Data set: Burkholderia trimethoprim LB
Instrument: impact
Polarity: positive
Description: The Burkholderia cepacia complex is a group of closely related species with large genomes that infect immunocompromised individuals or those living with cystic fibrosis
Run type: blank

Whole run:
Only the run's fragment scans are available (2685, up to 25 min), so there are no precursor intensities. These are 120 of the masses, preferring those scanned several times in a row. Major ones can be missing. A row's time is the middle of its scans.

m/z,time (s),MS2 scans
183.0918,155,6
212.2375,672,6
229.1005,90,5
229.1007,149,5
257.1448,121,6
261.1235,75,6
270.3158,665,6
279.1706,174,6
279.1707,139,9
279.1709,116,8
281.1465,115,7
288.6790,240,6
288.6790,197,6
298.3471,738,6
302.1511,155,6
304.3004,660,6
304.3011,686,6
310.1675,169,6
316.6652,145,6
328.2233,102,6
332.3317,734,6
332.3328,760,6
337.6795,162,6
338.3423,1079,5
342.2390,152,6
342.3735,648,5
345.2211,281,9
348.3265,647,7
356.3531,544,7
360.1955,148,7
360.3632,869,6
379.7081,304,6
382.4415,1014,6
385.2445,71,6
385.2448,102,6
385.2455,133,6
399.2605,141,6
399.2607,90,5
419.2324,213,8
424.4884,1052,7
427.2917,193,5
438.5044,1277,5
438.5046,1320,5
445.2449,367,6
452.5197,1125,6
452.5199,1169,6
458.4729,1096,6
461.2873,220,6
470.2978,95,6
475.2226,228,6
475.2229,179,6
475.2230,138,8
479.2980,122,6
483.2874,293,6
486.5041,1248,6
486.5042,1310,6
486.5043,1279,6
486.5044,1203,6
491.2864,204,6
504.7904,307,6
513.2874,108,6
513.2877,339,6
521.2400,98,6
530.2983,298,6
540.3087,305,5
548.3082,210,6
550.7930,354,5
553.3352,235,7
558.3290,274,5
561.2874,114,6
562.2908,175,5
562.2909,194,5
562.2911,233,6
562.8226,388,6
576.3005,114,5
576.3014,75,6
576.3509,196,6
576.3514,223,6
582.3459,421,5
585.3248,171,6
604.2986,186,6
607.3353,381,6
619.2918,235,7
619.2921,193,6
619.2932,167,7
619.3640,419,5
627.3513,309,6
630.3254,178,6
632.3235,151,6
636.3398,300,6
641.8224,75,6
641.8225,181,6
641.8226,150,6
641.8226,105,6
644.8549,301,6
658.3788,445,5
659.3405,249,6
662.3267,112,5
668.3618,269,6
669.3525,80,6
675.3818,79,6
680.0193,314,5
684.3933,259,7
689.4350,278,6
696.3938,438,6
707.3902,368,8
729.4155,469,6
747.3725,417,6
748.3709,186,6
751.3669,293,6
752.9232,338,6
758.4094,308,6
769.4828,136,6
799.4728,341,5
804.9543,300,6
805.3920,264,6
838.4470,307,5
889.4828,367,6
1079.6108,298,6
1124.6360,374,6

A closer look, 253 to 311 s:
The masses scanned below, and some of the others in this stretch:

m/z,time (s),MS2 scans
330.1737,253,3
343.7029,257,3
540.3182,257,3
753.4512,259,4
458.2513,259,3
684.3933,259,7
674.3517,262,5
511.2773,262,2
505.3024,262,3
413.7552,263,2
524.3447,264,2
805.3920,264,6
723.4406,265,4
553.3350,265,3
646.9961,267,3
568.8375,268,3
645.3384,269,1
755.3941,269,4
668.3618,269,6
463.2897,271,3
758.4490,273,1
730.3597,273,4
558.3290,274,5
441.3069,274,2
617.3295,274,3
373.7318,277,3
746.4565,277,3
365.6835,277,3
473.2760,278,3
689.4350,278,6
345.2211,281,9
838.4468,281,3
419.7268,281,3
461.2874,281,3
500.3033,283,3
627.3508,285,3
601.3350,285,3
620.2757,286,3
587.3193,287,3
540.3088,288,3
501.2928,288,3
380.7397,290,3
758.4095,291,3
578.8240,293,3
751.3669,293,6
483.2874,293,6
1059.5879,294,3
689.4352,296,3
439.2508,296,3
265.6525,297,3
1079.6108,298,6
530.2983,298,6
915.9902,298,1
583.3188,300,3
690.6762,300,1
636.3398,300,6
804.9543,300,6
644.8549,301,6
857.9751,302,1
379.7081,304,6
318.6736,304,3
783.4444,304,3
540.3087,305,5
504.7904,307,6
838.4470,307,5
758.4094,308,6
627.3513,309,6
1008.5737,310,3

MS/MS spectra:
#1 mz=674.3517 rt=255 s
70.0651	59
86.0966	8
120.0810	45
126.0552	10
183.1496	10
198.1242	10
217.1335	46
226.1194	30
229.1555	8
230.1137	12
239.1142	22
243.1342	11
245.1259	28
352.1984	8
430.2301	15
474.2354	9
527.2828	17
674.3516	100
Likely CC(C)C(NC(=O)C(CO)NC(=O)C(CCC(N)=O)NC(=O)C1CCCN1C(=O)C1CCCN1C(=O)C(N)Cc1ccccc1)C(=O)O or a close isomer (C32H47N7O9, [M+H]+). Class: Polypeptides.
Peak assignments: 674.3516 precursor; 527.2828 C23H39N6O8+; 474.2354 C23H32N5O6+; 430.2301 C18H32N5O7+; 352.1984 C16H26N5O4+; 239.1142 C10H15N4O3+; 230.1137 C9H16N3O4+; 229.1555 C11H21N2O3+; 226.1194 C10H16N3O3+; 217.1335 C13H17N2O+; 198.1242 C9H16N3O2+; 126.0552 C6H8NO2+; 86.0966 C5H12N+; 70.0651 C4H8N+

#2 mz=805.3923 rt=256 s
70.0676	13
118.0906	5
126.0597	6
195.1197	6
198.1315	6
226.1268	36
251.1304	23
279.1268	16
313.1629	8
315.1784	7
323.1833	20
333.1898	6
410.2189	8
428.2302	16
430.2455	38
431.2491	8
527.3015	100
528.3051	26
C37H57N8O10S+; most likely C37H56N8O10S as [M+H]+. No structure assigned. A better scan would help confirm this.
Peak assignments: 333.1898 C16H29O7+
Chance of each structure for C37H56N8O10S [M+H]+: CSCCC(N)C(=O)NC(Cc1ccccc1)C(=O)N1CCCC1C(=O)N1CCCC1C(=O)NC(CCC(N)=O)C(=O)NC(CO)C(=O)NC(C(=O)O)C(C)C (in silico) (0.15); none of these (0.85)

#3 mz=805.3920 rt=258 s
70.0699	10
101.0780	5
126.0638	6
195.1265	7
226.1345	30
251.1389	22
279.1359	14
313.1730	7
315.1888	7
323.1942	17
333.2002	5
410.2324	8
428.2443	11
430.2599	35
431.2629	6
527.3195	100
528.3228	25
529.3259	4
C37H57N8O10S+; most likely C37H56N8O10S as [M+H]+. No structure assigned. A better scan would help confirm this.
Peak assignments: 323.1942 C13H23N8O2+; 226.1345 C14H16N3+; 195.1265 C6H19N4OS+
Chance of each structure for C37H56N8O10S [M+H]+: CSCCC(N)C(=O)NC(Cc1ccccc1)C(=O)N1CCCC1C(=O)N1CCCC1C(=O)NC(CCC(N)=O)C(=O)NC(CO)C(=O)NC(C(=O)O)C(C)C (in silico) (0.15); none of these (0.85)

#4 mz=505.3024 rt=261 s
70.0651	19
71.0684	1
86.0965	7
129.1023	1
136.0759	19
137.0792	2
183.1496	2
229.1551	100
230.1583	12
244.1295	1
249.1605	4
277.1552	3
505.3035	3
[M+H]+ of C26H40N4O6; a weak lead is CCC(C)C(NC(=O)C1CCCN1C(=O)C(NC(=O)C(N)Cc1ccc(O)cc1)C(C)CC)C(=O)O or something close to it.
Peak assignments: 505.3035 precursor; 249.1605 C14H21N2O2+; 229.1551 C11H21N2O3+; 136.0759 C8H10NO+; 86.0965 C5H12N+; 70.0651 C4H8N+

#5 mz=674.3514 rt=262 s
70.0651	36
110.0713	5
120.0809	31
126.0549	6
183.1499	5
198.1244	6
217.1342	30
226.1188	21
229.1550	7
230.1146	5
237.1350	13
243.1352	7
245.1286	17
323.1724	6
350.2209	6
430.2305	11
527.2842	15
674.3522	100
Likely CC(C)C(NC(=O)C(CO)NC(=O)C(CCC(N)=O)NC(=O)C1CCCN1C(=O)C1CCCN1C(=O)C(N)Cc1ccccc1)C(=O)O or a close isomer (C32H47N7O9, [M+H]+). Class: Polypeptides.
Peak assignments: 674.3522 precursor; 430.2305 C18H32N5O7+; 245.1286 C14H17N2O2+; 243.1352 C12H15N6+; 237.1350 C11H17N4O2+; 230.1146 C10H12N7+; 229.1550 C11H21N2O3+; 226.1188 C10H16N3O3+; 217.1342 C13H17N2O+; 198.1244 C9H16N3O2+; 126.0549 C6H8NO2+; 110.0713 C5H8N3+; 70.0651 C4H8N+

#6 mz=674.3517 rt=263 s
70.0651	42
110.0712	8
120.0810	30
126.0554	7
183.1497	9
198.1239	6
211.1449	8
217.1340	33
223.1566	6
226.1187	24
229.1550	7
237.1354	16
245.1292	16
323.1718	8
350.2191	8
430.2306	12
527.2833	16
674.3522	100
Likely CC(C)C(NC(=O)C(CO)NC(=O)C(CCC(N)=O)NC(=O)C1CCCN1C(=O)C1CCCN1C(=O)C(N)Cc1ccccc1)C(=O)O or a close isomer (C32H47N7O9, [M+H]+). Class: Polypeptides.
Peak assignments: 674.3522 precursor; 527.2833 C23H39N6O8+; 350.2191 C17H28N5O3+; 323.1718 C15H23N4O4+; 245.1292 C14H17N2O2+; 229.1550 C11H21N2O3+; 226.1187 C10H16N3O3+; 223.1566 C13H21NO2+•; 217.1340 C13H17N2O+; 211.1449 C11H19N2O2+; 198.1239 C9H16N3O2+; 126.0554 C6H8NO2+; 110.0712 C5H8N3+; 70.0651 C4H8N+

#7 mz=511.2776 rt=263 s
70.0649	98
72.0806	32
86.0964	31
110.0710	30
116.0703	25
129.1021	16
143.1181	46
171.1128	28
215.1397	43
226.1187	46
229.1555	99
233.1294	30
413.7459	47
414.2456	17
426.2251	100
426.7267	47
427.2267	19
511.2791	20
By mass alone: 171.1128 C8H15N2O2+, 143.1181 C7H15N2O+, 129.1021 C6H13N2O+, 116.0703 C5H10NO2+, 110.0710 C5H8N3+, 86.0964 C5H12N+, 72.0806 C4H10N+, 70.0649 C4H8N+. Possible markers: 110.0710 (histidine immonium), 86.0964 (leucine or isoleucine immonium), 70.0649 (proline immonium). No formula scored well. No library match.

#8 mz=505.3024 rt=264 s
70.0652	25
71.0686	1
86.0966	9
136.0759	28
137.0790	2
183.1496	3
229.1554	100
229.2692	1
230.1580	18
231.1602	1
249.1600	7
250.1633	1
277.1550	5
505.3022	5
[M+H]+ of C26H40N4O6; a weak lead is CCC(C)C(NC(=O)C1CCCN1C(=O)C(NC(=O)C(N)Cc1ccc(O)cc1)C(C)CC)C(=O)O or something close to it.
Peak assignments: 505.3022 precursor; 277.1550 C15H21N2O3+; 249.1600 C14H21N2O2+; 229.1554 C11H21N2O3+; 136.0759 C8H10NO+; 86.0966 C5H12N+; 70.0652 C4H8N+

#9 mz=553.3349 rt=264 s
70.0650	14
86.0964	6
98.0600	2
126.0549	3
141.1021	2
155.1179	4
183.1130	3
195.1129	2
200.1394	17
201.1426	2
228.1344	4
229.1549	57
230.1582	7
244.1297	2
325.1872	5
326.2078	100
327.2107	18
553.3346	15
[M+H]+ of C26H44N6O7; a weak lead is CCC(C)C(NC(=O)C(N)CC(N)=O)C(=O)N1CCCC1C(=O)N1CCCC1C(=O)NC(CC(C)C)C(=O)O or something close to it. Class: Polypeptides.
Peak assignments: 553.3346 precursor; 326.2078 C16H28N3O4+; 325.1872 C15H25N4O4+; 229.1549 C11H21N2O3+; 200.1394 C9H18N3O2+; 86.0964 C5H12N+; 70.0650 C4H8N+

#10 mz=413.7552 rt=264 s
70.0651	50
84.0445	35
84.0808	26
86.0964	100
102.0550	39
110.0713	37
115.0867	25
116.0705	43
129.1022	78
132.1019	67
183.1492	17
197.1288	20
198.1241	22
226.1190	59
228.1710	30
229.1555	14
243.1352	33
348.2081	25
By mass alone: 132.1019 C6H14NO2+, 129.1022 C6H13N2O+, 116.0705 C5H10NO2+, 115.0867 C5H11N2O+, 110.0713 C5H8N3+, 102.0550 C4H8NO2+, 86.0964 C5H12N+, 84.0808 C5H10N+, 84.0445 C4H6NO+, 70.0651 C4H8N+. Possible markers: 110.0713 (histidine immonium), 86.0964 (leucine or isoleucine immonium), 84.0808 (lysine or pipecolate immonium). No formula scored well. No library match.

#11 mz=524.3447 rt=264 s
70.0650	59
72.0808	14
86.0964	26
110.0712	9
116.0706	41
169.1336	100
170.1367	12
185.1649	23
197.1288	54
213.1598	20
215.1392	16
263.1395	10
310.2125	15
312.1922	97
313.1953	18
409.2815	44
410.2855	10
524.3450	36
[M+H]+ of C26H45N5O6; a weak lead is CC(C)CC(NC(=O)C(N)C(C)C)C(=O)N1CCCC1C(=O)NC(C(=O)N1CCCC1C(=O)O)C(C)C or something close to it. Class: Polypeptides.
Peak assignments: 524.3450 precursor; 409.2815 C21H37N4O4+; 312.1922 C15H26N3O4+; 310.2125 C16H28N3O3+; 263.1395 C14H19N2O3+; 215.1392 C10H19N2O3+; 213.1598 C11H21N2O2+; 197.1288 C10H17N2O2+; 185.1649 C10H21N2O+; 169.1336 C9H17N2O+; 116.0706 C5H10NO2+; 110.0712 C5H8N3+; 86.0964 C5H12N+; 72.0808 C4H10N+; 70.0650 C4H8N+

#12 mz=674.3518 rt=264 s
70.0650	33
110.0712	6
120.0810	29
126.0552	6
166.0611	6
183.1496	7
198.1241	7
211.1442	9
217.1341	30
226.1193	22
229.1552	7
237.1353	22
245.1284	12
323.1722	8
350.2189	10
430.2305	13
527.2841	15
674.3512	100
Likely CC(C)C(NC(=O)C(CO)NC(=O)C(CCC(N)=O)NC(=O)C1CCCN1C(=O)C1CCCN1C(=O)C(N)Cc1ccccc1)C(=O)O or a close isomer (C32H47N7O9, [M+H]+). Class: Polypeptides.
Peak assignments: 674.3512 precursor; 350.2189 C17H28N5O3+; 245.1284 C14H17N2O2+; 237.1353 C11H17N4O2+; 229.1552 C11H21N2O3+; 226.1193 C10H16N3O3+; 217.1341 C13H17N2O+; 211.1442 C11H19N2O2+; 198.1241 C9H16N3O2+; 166.0611 C7H8N3O2+; 126.0552 C6H8NO2+; 110.0712 C5H8N3+; 70.0650 C4H8N+

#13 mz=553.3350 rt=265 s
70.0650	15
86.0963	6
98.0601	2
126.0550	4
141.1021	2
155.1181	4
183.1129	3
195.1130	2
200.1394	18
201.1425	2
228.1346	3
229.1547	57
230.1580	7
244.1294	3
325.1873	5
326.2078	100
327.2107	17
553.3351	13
[M+H]+ of C26H44N6O7; a weak lead is CCC(C)C(NC(=O)C(N)CC(N)=O)C(=O)N1CCCC1C(=O)N1CCCC1C(=O)NC(CC(C)C)C(=O)O or something close to it. Class: Polypeptides.
Peak assignments: 553.3351 precursor; 326.2078 C16H28N3O4+; 325.1873 C15H25N4O4+; 229.1547 C11H21N2O3+; 200.1394 C9H18N3O2+; 86.0963 C5H12N+; 70.0650 C4H8N+

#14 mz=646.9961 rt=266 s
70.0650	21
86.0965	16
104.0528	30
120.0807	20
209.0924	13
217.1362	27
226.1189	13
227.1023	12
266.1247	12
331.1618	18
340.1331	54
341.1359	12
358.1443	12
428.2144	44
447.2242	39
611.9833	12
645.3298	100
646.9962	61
By mass alone: 86.0965 C5H12N+, 70.0650 C4H8N+. Possible markers: 86.0965 (leucine or isoleucine immonium), 70.0650 (proline immonium). No formula scored well. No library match.

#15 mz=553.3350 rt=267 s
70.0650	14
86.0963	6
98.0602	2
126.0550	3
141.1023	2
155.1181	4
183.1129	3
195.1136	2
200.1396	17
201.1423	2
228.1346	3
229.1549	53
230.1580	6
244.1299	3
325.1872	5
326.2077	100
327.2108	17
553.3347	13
[M+H]+ of C26H44N6O7; a weak lead is CCC(C)C(NC(=O)C(N)CC(N)=O)C(=O)N1CCCC1C(=O)N1CCCC1C(=O)NC(CC(C)C)C(=O)O or something close to it. Class: Polypeptides.
Peak assignments: 553.3347 precursor; 326.2077 C16H28N3O4+; 325.1872 C15H25N4O4+; 229.1549 C11H21N2O3+; 200.1396 C9H18N3O2+; 86.0963 C5H12N+; 70.0650 C4H8N+

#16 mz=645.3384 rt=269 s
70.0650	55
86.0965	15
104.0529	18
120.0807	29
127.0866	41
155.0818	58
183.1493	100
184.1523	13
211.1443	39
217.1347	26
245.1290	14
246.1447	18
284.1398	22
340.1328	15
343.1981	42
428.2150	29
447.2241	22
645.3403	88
By mass alone: 155.0818 C7H11N2O2+, 127.0866 C6H11N2O+, 86.0965 C5H12N+, 70.0650 C4H8N+. Possible markers: 70.0650 (proline immonium). No formula scored well. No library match.

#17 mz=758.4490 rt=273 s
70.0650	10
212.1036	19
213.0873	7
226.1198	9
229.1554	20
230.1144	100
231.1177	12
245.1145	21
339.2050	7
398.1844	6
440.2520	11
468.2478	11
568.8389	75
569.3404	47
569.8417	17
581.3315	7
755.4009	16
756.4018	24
By mass alone: 70.0650 C4H8N+. No formula scored well. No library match.

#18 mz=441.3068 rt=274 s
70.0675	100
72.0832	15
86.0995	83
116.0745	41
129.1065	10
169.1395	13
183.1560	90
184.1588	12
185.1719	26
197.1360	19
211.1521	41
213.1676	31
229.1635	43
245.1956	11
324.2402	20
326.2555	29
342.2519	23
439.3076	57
Ion formula C22H41N4O5+; adduct and structure open. A better scan would help confirm this. Some main peaks are unassigned, so the spectrum may be mixed.

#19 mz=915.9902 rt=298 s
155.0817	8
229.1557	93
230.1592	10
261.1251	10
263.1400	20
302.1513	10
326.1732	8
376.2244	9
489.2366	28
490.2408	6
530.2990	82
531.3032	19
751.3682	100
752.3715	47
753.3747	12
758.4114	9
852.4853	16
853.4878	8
By mass alone: 155.0817 C7H11N2O2+. No formula scored well. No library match.

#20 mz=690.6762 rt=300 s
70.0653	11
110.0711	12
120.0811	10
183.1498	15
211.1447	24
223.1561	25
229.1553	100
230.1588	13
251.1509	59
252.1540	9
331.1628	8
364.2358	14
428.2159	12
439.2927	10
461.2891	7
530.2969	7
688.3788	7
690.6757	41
By mass alone: 110.0711 C5H8N3+, 70.0653 C4H8N+. No formula scored well. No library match.

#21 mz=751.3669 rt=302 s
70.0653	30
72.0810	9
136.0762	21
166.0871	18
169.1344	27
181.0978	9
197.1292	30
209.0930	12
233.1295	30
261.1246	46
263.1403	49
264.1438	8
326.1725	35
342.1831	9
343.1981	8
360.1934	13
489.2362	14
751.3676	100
Ion formula C38H51N6O10+; adduct and structure open.
Peak assignments: 751.3676 precursor; 343.1981 C15H27N4O5+; 197.1292 C10H17N2O2+; 181.0978 C9H13N2O2+; 169.1344 C9H17N2O+; 166.0871 C9H12NO2+; 136.0762 C8H10NO+; 72.0810 C4H10N+; 70.0653 C4H8N+

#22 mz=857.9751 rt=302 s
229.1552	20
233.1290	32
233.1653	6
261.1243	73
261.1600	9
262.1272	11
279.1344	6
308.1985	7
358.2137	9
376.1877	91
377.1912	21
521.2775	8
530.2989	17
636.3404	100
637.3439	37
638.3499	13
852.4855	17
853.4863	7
No formula scored well. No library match.

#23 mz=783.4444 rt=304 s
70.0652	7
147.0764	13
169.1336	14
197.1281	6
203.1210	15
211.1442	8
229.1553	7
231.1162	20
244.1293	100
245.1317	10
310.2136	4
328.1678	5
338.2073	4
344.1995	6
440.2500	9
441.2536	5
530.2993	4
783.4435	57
C36H63N8O9S+; most likely C36H62N8O9S as [M+H]+. No structure assigned.
Peak assignments: 783.4435 precursor; 440.2500 C20H34N5O6+; 328.1678 C15H26N3O3S+; 229.1553 C11H21N2O3+; 203.1210 C9H19N2OS+; 169.1336 C9H17N2O+; 147.0764 C5H11N2O3+; 70.0652 C4H8N+

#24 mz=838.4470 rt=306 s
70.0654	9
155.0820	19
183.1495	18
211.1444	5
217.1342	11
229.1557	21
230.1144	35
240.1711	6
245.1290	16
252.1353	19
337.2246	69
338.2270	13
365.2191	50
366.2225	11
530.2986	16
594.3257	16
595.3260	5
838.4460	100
C41H60N9O10+; most likely C41H59N9O10 as [M+H]+. No structure assigned. Class: Peptidomimetics.
Peak assignments: 838.4460 precursor; 252.1353 C14H20O4+•; 245.1290 C14H17N2O2+; 240.1711 C12H22N3O2+; 217.1342 C13H17N2O+; 211.1444 C11H19N2O2+; 155.0820 C7H11N2O2+; 70.0654 C4H8N+
Chance of each structure for C41H59N9O10 [M+H]+: CCC(C)C(NC(=O)C1CCCN1C(=O)CNC(=O)C1CCCN1C(=O)C(Cc1ccccc1)NC(=O)C1CCCN1)C(=O)N1CCCC1C(=O)NC(CC(N)=O)C(=O)O (0.43); CC(C)CC(NC(=O)C1CCCN1C(=O)CNC(=O)C1CCCN1C(=O)C(Cc1ccccc1)NC(=O)C1CCCN1)C(=O)N1CCCC1C(=O)NC(CC(N)=O)C(=O)O (in silico) (0.03); none of these (0.54)

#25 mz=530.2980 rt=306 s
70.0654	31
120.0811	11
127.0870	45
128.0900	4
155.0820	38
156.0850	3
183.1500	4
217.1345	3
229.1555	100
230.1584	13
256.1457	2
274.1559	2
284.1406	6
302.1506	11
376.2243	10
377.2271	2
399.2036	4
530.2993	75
C27H40N5O6+; most likely C27H39N5O6 as [M+H]+. No structure assigned. Class: Polypeptides.
Peak assignments: 530.2993 precursor; 302.1506 C16H20N3O3+; 229.1555 C11H21N2O3+; 155.0820 C7H11N2O2+; 127.0870 C6H11N2O+; 70.0654 C4H8N+
Chance of each structure for C27H39N5O6 [M+H]+: CCC(C)C(NC(=O)C1CCCN1C(=O)C(Cc1ccccc1)NC(=O)C1CCCN1C(=O)CN)C(=O)O (0.49); CC(C)CC(NC(=O)C1CCCN1C(=O)C(Cc1ccccc1)NC(=O)C1CCCN1C(=O)CN)C(=O)O (0.21); none of these (0.30)

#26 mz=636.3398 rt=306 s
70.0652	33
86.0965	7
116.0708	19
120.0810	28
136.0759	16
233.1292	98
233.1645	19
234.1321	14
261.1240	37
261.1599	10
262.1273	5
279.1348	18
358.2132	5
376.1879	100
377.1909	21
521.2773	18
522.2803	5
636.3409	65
C34H46N5O7+; most likely C34H45N5O7 as [M+H]+. No structure assigned.
Peak assignments: 636.3409 precursor; 358.2132 C20H28N3O3+; 279.1348 C14H19N2O4+; 261.1599 C15H21N2O2+; 261.1240 C14H17N2O3+; 233.1645 C14H21N2O+; 233.1292 C13H17N2O2+; 136.0759 C8H10NO+; 116.0708 C5H10NO2+; 86.0965 C5H12N+; 70.0652 C4H8N+
Chance of each structure for C34H45N5O7 [M+H]+: CCC(C)C(NC(=O)C(N)Cc1ccccc1)C(=O)N1CCCC1C(=O)NC(Cc1ccc(O)cc1)C(=O)N1CCCC1C(=O)O (in silico) (0.07); CC(C)CC(NC(=O)C(N)Cc1ccccc1)C(=O)N1CCCC1C(=O)NC(Cc1ccc(O)cc1)C(=O)N1CCCC1C(=O)O (in silico) (0.03); none of these (0.90)

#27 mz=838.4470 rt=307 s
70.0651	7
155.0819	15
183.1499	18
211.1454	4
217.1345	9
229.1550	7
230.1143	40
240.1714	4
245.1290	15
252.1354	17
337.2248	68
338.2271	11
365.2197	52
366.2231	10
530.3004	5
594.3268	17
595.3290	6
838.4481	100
C41H60N9O10+; most likely C41H59N9O10 as [M+H]+. No structure assigned. Class: Peptidomimetics.
Peak assignments: 838.4481 precursor; 252.1354 C14H20O4+•; 245.1290 C14H17N2O2+; 240.1714 C12H22N3O2+; 229.1550 C11H21N2O3+; 155.0819 C7H11N2O2+; 70.0651 C4H8N+
Chance of each structure for C41H59N9O10 [M+H]+: CCC(C)C(NC(=O)C1CCCN1C(=O)CNC(=O)C1CCCN1C(=O)C(Cc1ccccc1)NC(=O)C1CCCN1)C(=O)N1CCCC1C(=O)NC(CC(N)=O)C(=O)O (0.43); CC(C)CC(NC(=O)C1CCCN1C(=O)CNC(=O)C1CCCN1C(=O)C(Cc1ccccc1)NC(=O)C1CCCN1)C(=O)N1CCCC1C(=O)NC(CC(N)=O)C(=O)O (in silico) (0.03); none of these (0.54)

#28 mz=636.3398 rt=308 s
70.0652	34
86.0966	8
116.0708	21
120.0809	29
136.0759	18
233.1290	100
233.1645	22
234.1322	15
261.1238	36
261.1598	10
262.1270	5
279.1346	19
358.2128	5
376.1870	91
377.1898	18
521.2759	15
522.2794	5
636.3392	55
C34H46N5O7+; most likely C34H45N5O7 as [M+H]+. No structure assigned.
Peak assignments: 636.3392 precursor; 521.2759 C29H37N4O5+; 376.1870 C19H26N3O5+; 358.2128 C20H28N3O3+; 279.1346 C14H19N2O4+; 261.1598 C15H21N2O2+; 261.1238 C14H17N2O3+; 233.1645 C14H21N2O+; 233.1290 C13H17N2O2+; 136.0759 C8H10NO+; 116.0708 C5H10NO2+; 86.0966 C5H12N+; 70.0652 C4H8N+
Chance of each structure for C34H45N5O7 [M+H]+: CCC(C)C(NC(=O)C(N)Cc1ccccc1)C(=O)N1CCCC1C(=O)NC(Cc1ccc(O)cc1)C(=O)N1CCCC1C(=O)O (in silico) (0.07); CC(C)CC(NC(=O)C(N)Cc1ccccc1)C(=O)N1CCCC1C(=O)NC(Cc1ccc(O)cc1)C(=O)N1CCCC1C(=O)O (in silico) (0.03); none of these (0.90)

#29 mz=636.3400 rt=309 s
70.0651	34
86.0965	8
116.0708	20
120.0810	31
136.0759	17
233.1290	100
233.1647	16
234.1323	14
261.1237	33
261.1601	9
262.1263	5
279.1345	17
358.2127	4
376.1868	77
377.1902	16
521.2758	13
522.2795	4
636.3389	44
C34H46N5O7+; most likely C34H45N5O7 as [M+H]+. No structure assigned.
Peak assignments: 636.3389 precursor; 521.2758 C29H37N4O5+; 376.1868 C19H26N3O5+; 358.2127 C20H28N3O3+; 279.1345 C14H19N2O4+; 261.1601 C15H21N2O2+; 261.1237 C14H17N2O3+; 233.1647 C14H21N2O+; 233.1290 C13H17N2O2+; 136.0759 C8H10NO+; 116.0708 C5H10NO2+; 86.0965 C5H12N+; 70.0651 C4H8N+
Chance of each structure for C34H45N5O7 [M+H]+: CCC(C)C(NC(=O)C(N)Cc1ccccc1)C(=O)N1CCCC1C(=O)NC(Cc1ccc(O)cc1)C(=O)N1CCCC1C(=O)O (in silico) (0.07); CC(C)CC(NC(=O)C(N)Cc1ccccc1)C(=O)N1CCCC1C(=O)NC(Cc1ccc(O)cc1)C(=O)N1CCCC1C(=O)O (in silico) (0.03); none of these (0.90)

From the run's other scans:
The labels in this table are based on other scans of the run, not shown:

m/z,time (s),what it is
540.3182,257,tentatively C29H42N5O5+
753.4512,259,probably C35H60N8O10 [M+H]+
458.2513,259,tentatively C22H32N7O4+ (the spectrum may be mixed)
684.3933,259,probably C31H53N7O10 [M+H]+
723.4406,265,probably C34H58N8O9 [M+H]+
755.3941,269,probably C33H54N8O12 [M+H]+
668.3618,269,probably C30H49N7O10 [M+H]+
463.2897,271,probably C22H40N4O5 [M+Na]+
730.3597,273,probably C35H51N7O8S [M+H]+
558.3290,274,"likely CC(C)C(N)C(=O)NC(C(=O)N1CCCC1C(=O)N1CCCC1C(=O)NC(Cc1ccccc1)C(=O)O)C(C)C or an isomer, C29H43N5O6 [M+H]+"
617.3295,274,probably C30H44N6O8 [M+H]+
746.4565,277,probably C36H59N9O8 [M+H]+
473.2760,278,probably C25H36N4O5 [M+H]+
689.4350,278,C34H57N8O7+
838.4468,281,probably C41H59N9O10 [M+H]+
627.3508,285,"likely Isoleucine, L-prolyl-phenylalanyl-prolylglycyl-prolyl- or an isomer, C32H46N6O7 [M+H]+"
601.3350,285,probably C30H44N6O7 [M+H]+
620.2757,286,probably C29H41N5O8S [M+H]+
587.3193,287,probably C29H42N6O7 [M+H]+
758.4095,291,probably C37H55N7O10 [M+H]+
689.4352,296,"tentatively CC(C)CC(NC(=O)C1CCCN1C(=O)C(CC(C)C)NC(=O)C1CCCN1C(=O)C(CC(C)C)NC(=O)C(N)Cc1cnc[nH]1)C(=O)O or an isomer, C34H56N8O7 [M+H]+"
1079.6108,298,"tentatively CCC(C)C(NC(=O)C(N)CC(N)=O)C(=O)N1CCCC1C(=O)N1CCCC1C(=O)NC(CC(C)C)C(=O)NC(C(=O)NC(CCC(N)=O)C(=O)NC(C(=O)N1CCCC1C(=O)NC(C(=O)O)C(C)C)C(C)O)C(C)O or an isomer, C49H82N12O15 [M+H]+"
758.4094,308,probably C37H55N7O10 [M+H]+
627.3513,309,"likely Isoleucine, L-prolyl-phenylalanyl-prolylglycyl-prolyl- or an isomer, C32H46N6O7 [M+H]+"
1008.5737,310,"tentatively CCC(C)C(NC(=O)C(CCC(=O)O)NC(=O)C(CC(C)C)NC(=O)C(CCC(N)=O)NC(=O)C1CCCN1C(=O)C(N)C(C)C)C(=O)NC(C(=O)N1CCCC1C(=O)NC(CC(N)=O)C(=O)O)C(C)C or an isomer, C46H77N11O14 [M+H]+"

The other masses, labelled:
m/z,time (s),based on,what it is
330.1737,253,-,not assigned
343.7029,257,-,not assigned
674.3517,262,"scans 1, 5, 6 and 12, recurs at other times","likely CC(C)C(NC(=O)C(CO)NC(=O)C(CCC(N)=O)NC(=O)C1CCCN1C(=O)C1CCCN1C(=O)C(N)Cc1ccccc1)C(=O)O or an isomer, C32H47N7O9 [M+H]+ (perhaps background, or a peak's tail)"
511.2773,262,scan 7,not assigned
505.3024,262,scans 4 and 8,"tentatively CCC(C)C(NC(=O)C1CCCN1C(=O)C(NC(=O)C(N)Cc1ccc(O)cc1)C(C)CC)C(=O)O or an isomer, C26H40N4O6 [M+H]+"
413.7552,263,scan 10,not assigned
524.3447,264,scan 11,"tentatively CC(C)CC(NC(=O)C(N)C(C)C)C(=O)N1CCCC1C(=O)NC(C(=O)N1CCCC1C(=O)O)C(C)C or an isomer, C26H45N5O6 [M+H]+"
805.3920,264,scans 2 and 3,probably C37H56N8O10S [M+H]+
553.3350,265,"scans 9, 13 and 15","tentatively CCC(C)C(NC(=O)C(N)CC(N)=O)C(=O)N1CCCC1C(=O)N1CCCC1C(=O)NC(CC(C)C)C(=O)O or an isomer, C26H44N6O7 [M+H]+"
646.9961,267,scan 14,not assigned
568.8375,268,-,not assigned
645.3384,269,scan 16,not assigned
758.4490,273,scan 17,not assigned
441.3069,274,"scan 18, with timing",probably [M+H]+ of the molecule that gives 463.2897 (C22H40N4O5)
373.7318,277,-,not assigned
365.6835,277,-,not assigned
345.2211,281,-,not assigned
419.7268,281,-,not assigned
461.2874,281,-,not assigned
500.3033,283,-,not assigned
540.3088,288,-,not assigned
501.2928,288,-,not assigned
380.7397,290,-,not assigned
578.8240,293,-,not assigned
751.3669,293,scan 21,C38H51N6O10+
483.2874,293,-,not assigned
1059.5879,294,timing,probably [2M+H]+ of the molecule that gives 530.2983 (C27H39N5O6)
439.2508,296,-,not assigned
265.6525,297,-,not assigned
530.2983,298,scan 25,probably C27H39N5O6 [M+H]+
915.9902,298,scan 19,not assigned
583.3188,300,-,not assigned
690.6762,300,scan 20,not assigned
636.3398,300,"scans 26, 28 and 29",probably C34H45N5O7 [M+H]+
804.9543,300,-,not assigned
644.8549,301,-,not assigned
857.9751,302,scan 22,not assigned
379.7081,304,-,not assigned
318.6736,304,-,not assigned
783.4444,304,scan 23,probably C36H62N8O9S [M+H]+
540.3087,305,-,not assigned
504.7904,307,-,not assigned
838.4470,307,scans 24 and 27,probably C41H59N9O10 [M+H]+

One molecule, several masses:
- At 271 s, 2 masses probably come from one molecule, C22H40N4O5: 463.2897 [M+Na]+ and 441.3069 [M+H]+.
- At 298 s, 2 masses probably come from one molecule, C27H39N5O6: 530.2983 [M+H]+ and 1059.5879 [2M+H]+.